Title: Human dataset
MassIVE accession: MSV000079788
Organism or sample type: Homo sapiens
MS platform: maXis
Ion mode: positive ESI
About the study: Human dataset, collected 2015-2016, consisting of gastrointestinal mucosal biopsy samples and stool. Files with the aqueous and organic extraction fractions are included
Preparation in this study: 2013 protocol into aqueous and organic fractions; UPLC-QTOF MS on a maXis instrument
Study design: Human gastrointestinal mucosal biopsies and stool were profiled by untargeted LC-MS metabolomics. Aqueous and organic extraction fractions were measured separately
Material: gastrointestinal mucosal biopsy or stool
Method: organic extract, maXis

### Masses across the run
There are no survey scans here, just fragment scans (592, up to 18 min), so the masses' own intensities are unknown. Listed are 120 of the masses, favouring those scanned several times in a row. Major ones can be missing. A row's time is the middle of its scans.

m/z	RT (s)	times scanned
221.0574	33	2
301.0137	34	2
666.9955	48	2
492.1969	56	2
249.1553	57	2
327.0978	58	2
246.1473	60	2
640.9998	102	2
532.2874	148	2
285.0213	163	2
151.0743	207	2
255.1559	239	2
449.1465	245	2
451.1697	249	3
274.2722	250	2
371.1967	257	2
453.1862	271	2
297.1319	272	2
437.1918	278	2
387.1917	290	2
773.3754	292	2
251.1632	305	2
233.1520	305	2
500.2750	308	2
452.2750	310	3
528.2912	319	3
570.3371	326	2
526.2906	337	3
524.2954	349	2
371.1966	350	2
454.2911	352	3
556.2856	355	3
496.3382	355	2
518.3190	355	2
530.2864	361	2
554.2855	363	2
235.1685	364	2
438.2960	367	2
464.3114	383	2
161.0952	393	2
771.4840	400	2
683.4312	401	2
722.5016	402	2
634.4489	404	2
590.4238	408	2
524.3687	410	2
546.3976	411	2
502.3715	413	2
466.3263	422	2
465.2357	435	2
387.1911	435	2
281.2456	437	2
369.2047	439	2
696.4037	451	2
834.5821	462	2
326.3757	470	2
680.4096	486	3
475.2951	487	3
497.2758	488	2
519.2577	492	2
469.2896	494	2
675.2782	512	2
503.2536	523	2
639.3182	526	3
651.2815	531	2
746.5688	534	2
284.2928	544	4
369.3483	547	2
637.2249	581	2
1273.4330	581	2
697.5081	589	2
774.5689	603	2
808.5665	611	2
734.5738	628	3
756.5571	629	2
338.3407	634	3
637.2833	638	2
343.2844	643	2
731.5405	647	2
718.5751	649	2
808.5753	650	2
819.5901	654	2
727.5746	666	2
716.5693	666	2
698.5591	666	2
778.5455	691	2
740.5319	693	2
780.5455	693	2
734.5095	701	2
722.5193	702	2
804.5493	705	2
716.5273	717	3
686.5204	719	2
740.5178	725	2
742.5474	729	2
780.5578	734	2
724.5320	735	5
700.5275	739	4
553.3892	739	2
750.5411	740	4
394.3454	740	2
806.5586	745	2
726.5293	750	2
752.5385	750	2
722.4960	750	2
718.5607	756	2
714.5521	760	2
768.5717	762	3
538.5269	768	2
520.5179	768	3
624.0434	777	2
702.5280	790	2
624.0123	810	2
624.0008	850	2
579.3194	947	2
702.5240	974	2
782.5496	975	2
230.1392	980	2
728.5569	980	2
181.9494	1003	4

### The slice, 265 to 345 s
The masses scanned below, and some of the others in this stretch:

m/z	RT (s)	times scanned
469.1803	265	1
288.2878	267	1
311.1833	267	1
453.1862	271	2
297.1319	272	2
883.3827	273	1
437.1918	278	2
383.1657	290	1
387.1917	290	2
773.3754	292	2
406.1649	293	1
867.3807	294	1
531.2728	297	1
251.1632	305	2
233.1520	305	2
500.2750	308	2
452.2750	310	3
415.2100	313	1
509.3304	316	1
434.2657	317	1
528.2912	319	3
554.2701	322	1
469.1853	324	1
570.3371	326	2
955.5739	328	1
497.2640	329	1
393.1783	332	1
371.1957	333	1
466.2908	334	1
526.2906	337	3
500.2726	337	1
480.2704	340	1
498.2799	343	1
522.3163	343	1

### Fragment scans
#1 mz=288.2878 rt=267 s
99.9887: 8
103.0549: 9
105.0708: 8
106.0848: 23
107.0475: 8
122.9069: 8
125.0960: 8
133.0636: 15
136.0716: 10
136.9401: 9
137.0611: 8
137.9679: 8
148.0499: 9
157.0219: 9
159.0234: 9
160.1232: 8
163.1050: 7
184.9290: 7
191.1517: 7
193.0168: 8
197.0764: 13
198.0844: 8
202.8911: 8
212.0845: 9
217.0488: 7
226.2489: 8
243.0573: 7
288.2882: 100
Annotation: Ion formula probably C17H38NO2+. A better scan would help confirm this.

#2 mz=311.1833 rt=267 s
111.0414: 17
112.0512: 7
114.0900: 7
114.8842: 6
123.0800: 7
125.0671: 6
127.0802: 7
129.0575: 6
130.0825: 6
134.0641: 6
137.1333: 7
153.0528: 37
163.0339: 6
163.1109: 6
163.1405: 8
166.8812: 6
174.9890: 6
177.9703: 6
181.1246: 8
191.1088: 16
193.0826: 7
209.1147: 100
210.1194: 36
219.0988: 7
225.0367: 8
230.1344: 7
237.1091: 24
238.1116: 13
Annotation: Ion C17H27O5+, likely [M+H]+ of C17H26O5; structure open. A better scan would help confirm this.
Peak assignments: m/z 237.1091 C13H17O4+; m/z 209.1147 C12H17O3+; m/z 163.1109 C11H15O+; m/z 153.0528 C8H9O3+; m/z 137.1333 C10H17+; m/z 123.0800 C8H11O+

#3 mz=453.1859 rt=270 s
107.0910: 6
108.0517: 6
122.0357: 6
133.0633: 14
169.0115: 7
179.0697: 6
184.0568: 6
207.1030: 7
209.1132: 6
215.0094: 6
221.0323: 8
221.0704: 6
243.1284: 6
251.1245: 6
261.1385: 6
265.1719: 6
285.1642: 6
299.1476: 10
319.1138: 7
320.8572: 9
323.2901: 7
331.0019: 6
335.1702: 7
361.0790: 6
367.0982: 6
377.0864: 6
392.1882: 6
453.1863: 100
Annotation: Ion formula probably C24H30NaO7+. A better scan would help confirm this.

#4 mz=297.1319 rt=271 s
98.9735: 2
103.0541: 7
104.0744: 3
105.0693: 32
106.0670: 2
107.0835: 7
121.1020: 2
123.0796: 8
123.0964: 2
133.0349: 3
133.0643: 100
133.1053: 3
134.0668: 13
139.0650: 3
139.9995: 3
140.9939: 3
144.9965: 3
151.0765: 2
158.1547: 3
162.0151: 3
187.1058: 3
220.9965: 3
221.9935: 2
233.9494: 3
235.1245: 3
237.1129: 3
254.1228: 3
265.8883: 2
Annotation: Ion C15H21O6+, likely [M+H]+ of C15H20O6; structure open.
Peak assignments: m/z 133.0643 C9H9O+; m/z 123.0796 C8H11O+; m/z 107.0835 C8H11+; m/z 105.0693 C8H9+; m/z 103.0541 C8H7+

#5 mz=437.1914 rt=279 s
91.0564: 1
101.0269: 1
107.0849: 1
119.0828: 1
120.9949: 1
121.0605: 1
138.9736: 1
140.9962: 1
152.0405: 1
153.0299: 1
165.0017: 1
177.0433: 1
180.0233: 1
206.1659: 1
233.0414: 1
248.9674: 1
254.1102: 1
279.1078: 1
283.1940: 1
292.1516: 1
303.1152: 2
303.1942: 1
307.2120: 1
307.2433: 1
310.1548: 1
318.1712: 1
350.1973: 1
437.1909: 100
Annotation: Ion formula probably C24H30NaO6+. A better scan would help confirm this.

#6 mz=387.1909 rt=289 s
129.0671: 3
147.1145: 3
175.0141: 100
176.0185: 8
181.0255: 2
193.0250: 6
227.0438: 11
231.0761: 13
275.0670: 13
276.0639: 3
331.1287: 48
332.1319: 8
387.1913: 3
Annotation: Ion formula probably C19H32O6P+.
Peak assignments: m/z 387.1913 precursor; m/z 331.1287 C15H24O6P+; m/z 275.0670 C11H16O6P+; m/z 231.0761 C10H16O4P+; m/z 227.0438 C10H12O4P+; m/z 193.0250 C6H10O5P+; m/z 175.0141 C6H8O4P+
Structure candidates for C19H31O6P [M+H]+, most likely first: CC(C)(C)c1ccc(OP2(=O)OCC(CO)(CO)CO2)c(C(C)(C)C)c1 (in silico) 0.18; none of these 0.82

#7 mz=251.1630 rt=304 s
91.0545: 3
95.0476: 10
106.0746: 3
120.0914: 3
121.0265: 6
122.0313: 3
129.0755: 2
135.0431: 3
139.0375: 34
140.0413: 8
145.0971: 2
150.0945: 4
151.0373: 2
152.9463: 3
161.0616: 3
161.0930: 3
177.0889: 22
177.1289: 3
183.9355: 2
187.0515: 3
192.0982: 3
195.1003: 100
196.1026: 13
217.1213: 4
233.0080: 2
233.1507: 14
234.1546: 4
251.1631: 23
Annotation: [M+H]+ of C15H22O3, probably 3,5-Di-Tert-Butyl-4-Hydroxybenzoic Acid, CC(C)(C)c1cc(C(=O)O)cc(C(C)(C)C)c1O.
Peak assignments: m/z 251.1631 precursor; m/z 233.1507 C15H21O2+; m/z 195.1003 C11H15O3+; m/z 177.0889 C11H13O2+; m/z 139.0375 C7H7O3+; m/z 121.0265 C7H5O2+; m/z 95.0476 C6H7O+
Structure candidates for C15H22O3 [M+H]+, most likely first: 3,5-Di-Tert-Butyl-4-Hydroxybenzoic Acid, CC(C)(C)c1cc(C(=O)O)cc(C(C)(C)C)c1O 0.70; none of these 0.30

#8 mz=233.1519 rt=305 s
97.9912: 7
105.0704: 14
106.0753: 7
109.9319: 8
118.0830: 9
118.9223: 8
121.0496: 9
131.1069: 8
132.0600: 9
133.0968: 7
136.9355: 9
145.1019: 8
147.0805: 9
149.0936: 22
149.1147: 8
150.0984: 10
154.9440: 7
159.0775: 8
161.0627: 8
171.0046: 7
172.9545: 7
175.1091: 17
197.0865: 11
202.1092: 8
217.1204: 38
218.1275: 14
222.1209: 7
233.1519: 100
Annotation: The ion is C15H21O2+. A better scan would help confirm this.

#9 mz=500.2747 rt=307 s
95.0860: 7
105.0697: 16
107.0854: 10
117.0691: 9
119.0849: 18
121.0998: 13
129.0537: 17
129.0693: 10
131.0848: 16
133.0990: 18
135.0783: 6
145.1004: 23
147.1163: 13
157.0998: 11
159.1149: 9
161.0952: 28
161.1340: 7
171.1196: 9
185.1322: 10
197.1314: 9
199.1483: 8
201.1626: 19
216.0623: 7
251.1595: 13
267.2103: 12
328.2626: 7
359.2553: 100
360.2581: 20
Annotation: The ion is C25H43NO7P+.
Peak assignments: m/z 359.2553 C23H35O3+; m/z 328.2626 C22H34NO+; m/z 216.0623 C5H15NO6P+; m/z 201.1626 C15H21+; m/z 199.1483 C15H19+; m/z 185.1322 C14H17+; m/z 161.0952 C11H13O+; m/z 159.1149 C12H15+; m/z 157.0998 C12H13+; m/z 147.1163 C11H15+; m/z 145.1004 C11H13+; m/z 135.0783 C9H11O+; m/z 133.0990 C10H13+; m/z 131.0848 C10H11+; m/z 129.0693 C10H9+; m/z 129.0537 C6H9O3+; m/z 121.0998 C9H13+; m/z 119.0849 C9H11+; m/z 117.0691 C9H9+; m/z 107.0854 C8H11+; m/z 105.0697 C8H9+; m/z 95.0860 C7H11+

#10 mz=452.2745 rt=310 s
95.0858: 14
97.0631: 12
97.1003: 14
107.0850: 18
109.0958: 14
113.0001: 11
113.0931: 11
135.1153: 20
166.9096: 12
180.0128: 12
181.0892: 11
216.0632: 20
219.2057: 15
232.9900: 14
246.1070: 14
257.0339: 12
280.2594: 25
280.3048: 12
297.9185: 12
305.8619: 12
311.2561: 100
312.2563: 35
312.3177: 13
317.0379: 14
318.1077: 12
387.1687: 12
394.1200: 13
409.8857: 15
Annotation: The ion is C21H43NO7P+. A better scan would help confirm this.

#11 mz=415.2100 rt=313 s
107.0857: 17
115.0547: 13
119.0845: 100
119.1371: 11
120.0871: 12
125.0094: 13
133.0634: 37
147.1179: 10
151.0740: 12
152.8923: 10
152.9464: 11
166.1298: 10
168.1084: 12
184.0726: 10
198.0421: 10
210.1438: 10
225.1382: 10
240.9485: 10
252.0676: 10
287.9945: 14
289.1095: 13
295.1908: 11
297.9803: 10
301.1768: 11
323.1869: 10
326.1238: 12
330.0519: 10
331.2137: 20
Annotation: Ion C24H31O6+, likely [M+H]+ of C24H30O6; structure open. A better scan would help confirm this.
Peak assignments: m/z 323.1869 C18H27O5+; m/z 301.1768 C19H25O3+; m/z 295.1908 C17H27O4+; m/z 289.1095 C16H17O5+; m/z 151.0740 C9H11O2+; m/z 147.1179 C11H15+; m/z 133.0634 C9H9O+; m/z 119.0845 C9H11+; m/z 115.0547 C9H7+; m/z 107.0857 C8H11+
Structure candidates, most likely first: Dimethyldibenzylidene sorbitol, Cc1ccc(C2OC3COC(c4ccc(C)c(C)c4)OC3C(C(O)CO)O2)cc1C as [M+H]+ 0.12; COCC(Cc1ccc(OC)c(OC)c1)C(COC)Cc1cc(OC)c2c(c1)OCO2 as [M+H-H2O]+ 0.11; none of these 0.77

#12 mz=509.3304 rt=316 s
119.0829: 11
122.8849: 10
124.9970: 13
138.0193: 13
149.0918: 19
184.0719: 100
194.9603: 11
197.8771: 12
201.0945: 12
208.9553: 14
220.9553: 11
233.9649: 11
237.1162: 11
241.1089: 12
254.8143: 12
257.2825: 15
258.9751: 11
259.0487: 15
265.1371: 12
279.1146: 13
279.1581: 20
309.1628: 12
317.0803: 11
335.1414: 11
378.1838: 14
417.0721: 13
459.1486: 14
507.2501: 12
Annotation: Ion formula probably C24H50N2O7P+. A better scan would help confirm this.

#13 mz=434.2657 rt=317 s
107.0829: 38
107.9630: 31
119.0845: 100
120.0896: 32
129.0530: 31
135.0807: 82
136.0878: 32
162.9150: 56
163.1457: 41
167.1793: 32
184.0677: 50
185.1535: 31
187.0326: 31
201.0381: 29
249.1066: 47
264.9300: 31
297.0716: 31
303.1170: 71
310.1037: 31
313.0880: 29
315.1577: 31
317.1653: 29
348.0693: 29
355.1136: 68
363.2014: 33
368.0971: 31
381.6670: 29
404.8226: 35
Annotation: Ion formula probably C21H41NO6P+. This ion alone may not settle the call. Much of the strong signal is not assigned to this ion.

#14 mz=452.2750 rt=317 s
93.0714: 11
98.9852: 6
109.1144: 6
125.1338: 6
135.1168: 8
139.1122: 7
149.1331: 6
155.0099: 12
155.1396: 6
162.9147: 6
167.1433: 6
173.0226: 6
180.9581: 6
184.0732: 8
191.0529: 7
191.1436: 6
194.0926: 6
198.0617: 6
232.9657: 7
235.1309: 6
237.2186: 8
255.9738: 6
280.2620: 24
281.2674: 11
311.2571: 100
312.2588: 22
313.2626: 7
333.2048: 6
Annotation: The ion is C21H43NO7P+.
Peak assignments: m/z 333.2048 C20H29O4+; m/z 311.2571 C19H35O3+; m/z 280.2620 C18H34NO+; m/z 237.2186 C16H29O+; m/z 235.1309 C14H19O3+; m/z 194.0926 C7H17NO3P+; m/z 191.1436 C13H19O+; m/z 167.1433 C11H19O+; m/z 155.0099 C3H8O5P+; m/z 149.1331 C11H17+; m/z 139.1122 C9H15O+; m/z 135.1168 C10H15+; m/z 125.1338 C9H17+; m/z 98.9852 H4O4P+; m/z 93.0714 C7H9+

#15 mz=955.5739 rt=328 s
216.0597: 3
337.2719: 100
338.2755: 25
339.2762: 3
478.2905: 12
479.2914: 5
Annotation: Ion formula probably C46H89N2O14P2+. Class: Glycerophospholipids.

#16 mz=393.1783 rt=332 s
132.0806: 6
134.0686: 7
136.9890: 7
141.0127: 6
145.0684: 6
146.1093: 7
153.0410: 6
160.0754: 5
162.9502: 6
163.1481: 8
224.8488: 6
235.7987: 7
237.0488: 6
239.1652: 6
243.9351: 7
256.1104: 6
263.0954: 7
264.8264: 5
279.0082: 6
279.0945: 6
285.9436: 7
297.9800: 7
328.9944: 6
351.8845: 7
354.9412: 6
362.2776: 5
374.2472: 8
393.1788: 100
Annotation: Ion formula probably C21H26N2NaO4+. This ion alone may not settle the call.

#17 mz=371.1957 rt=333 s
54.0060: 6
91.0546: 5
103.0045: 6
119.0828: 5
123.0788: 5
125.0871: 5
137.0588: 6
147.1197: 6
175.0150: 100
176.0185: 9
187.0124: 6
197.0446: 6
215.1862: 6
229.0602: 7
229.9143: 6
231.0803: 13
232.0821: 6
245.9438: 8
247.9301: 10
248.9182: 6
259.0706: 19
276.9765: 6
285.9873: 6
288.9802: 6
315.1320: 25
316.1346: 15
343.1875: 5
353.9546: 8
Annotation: Ion formula probably C21H27N2O4+. A better scan would help confirm this.
Peak assignments: m/z 315.1320 C17H19N2O4+; m/z 259.0706 C13H11N2O4+; m/z 229.0602 C12H9N2O3+; m/z 137.0588 C8H9O2+; m/z 123.0788 C8H11O+; m/z 119.0828 C4H11N2O2+; m/z 91.0546 C7H7+

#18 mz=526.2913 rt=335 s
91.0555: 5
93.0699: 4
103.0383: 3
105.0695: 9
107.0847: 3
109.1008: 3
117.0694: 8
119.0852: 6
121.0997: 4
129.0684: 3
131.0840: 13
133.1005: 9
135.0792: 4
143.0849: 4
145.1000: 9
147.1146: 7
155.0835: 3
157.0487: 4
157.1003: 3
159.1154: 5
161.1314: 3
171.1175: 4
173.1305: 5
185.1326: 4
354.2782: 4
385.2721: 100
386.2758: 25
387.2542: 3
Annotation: The ion is C27H45NO7P+.
Peak assignments: m/z 385.2721 C25H37O3+; m/z 173.1305 C13H17+; m/z 171.1175 C13H15+; m/z 159.1154 C12H15+; m/z 147.1146 C11H15+; m/z 145.1000 C11H13+; m/z 143.0849 C11H11+; m/z 133.1005 C10H13+; m/z 131.0840 C10H11+; m/z 119.0852 C9H11+; m/z 117.0694 C9H9+; m/z 105.0695 C8H9+; m/z 93.0699 C7H9+; m/z 91.0555 C7H7+

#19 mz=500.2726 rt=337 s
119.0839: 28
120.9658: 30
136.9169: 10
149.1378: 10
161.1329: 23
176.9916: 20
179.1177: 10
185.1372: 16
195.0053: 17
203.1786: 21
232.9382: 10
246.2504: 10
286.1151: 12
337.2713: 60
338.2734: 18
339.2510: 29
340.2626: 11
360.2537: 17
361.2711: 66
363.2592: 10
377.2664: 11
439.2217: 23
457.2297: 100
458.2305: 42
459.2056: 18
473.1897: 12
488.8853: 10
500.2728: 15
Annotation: Likely the lipid LPE 18:2 (C23H44NO7P, [M+Na]+).
Peak assignments: m/z 500.2728 precursor; m/z 457.2297 C21H39NaO7P+; m/z 439.2217 C21H37NaO6P+; m/z 377.2664 C21H38NaO4+; m/z 361.2711 C21H38NaO3+; m/z 286.1151 C11H22NNaO4P+; m/z 176.9916 C3H7NaO5P+; m/z 161.1329 C12H17+

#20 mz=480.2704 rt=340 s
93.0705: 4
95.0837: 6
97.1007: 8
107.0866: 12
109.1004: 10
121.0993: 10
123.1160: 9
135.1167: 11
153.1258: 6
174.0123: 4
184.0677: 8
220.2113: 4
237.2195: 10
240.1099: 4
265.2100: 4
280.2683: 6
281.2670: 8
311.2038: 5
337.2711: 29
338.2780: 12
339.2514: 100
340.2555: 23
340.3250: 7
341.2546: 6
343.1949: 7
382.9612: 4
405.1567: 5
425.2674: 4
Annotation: The ion is C22H43NO8P+.
Peak assignments: m/z 425.2674 C20H42O7P+; m/z 339.2514 C20H35O4+; m/z 337.2711 C21H37O3+; m/z 237.2195 C16H29O+; m/z 153.1258 C10H17O+; m/z 135.1167 C10H15+; m/z 123.1160 C9H15+; m/z 121.0993 C9H13+; m/z 109.1004 C8H13+; m/z 107.0866 C8H11+; m/z 97.1007 C7H13+; m/z 95.0837 C7H11+; m/z 93.0705 C7H9+

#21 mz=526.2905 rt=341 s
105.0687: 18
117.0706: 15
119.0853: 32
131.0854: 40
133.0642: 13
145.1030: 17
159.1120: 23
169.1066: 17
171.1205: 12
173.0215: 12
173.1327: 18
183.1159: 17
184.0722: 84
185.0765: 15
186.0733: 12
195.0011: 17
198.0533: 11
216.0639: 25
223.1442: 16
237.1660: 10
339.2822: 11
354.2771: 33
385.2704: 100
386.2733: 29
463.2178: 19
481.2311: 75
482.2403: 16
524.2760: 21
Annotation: The ion is C27H45NO7P+.
Peak assignments: m/z 481.2311 C25H38O7P+; m/z 463.2178 C25H36O6P+; m/z 223.1442 C10H24O3P+; m/z 173.1327 C13H17+; m/z 133.0642 C9H9O+; m/z 131.0854 C10H11+; m/z 119.0853 C9H11+; m/z 117.0706 C9H9+; m/z 105.0687 C8H9+

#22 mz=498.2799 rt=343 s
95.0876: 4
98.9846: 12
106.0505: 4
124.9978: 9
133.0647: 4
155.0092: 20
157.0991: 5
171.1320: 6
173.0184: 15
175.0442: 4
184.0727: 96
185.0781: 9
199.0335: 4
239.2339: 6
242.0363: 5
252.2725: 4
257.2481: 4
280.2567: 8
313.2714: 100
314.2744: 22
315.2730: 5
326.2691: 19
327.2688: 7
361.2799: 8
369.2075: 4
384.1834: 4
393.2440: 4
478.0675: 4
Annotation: Likely the lipid LPS 16:0 (C22H44NO9P, [M+H]+).
Peak assignments: m/z 326.2691 C19H36NO3+; m/z 313.2714 C19H37O3+; m/z 239.2339 C16H31O+; m/z 157.0991 C12H13+; m/z 155.0092 C3H8O5P+; m/z 124.9978 C2H6O4P+; m/z 98.9846 H4O4P+

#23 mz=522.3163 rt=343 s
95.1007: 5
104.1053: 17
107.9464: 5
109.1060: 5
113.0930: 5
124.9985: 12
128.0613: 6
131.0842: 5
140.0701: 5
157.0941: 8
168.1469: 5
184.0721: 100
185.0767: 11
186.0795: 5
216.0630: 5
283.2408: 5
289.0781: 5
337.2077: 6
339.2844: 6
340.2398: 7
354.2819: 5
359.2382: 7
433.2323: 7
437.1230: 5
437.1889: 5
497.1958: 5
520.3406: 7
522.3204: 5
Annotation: Ion formula probably C25H49NO8P+.
Peak assignments: m/z 522.3204 precursor; m/z 433.2323 C21H38O7P+; m/z 354.2819 C24H36NO+; m/z 339.2844 C21H39O3+; m/z 283.2408 C21H31+; m/z 140.0701 C7H10NO2+; m/z 131.0842 C10H11+; m/z 124.9985 C2H6O4P+; m/z 104.1053 C5H14NO+

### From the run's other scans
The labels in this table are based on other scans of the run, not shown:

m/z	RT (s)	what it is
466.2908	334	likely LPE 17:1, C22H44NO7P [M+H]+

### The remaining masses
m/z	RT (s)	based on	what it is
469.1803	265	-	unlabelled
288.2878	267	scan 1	tentatively C17H38NO2+
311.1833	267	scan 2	probably C17H26O5 [M+H]+
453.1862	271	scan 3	tentatively C24H30NaO7+
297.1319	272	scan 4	probably C15H20O6 [M+H]+
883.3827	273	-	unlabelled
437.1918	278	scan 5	tentatively C24H30NaO6+
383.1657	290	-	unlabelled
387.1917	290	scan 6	tentatively C19H32O6P+
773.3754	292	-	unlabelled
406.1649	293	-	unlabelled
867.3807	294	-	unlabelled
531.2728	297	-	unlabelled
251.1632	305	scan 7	likely 3,5-Di-Tert-Butyl-4-Hydroxybenzoic Acid, C15H22O3 [M+H]+, usually a lab contaminant
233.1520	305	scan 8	probably C15H21O2+
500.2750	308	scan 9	C25H43NO7P+
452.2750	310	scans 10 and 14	probably C21H43NO7P+
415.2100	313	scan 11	probably C24H30O6 [M+H]+
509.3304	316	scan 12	tentatively C24H50N2O7P+
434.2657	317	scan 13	tentatively C21H41NO6P+ (the spectrum may be mixed)
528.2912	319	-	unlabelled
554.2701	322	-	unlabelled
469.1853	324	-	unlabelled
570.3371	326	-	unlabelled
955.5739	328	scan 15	tentatively C46H89N2O14P2+
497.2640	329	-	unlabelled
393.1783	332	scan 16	tentatively C21H26N2NaO4+
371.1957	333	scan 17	tentatively C21H27N2O4+
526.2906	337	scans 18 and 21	C27H45NO7P+
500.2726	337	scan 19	likely LPE 18:2, C23H44NO7P [M+Na]+
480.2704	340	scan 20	C22H43NO8P+
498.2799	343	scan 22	likely LPS 16:0, C22H44NO9P [M+H]+
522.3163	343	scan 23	tentatively C25H49NO8P+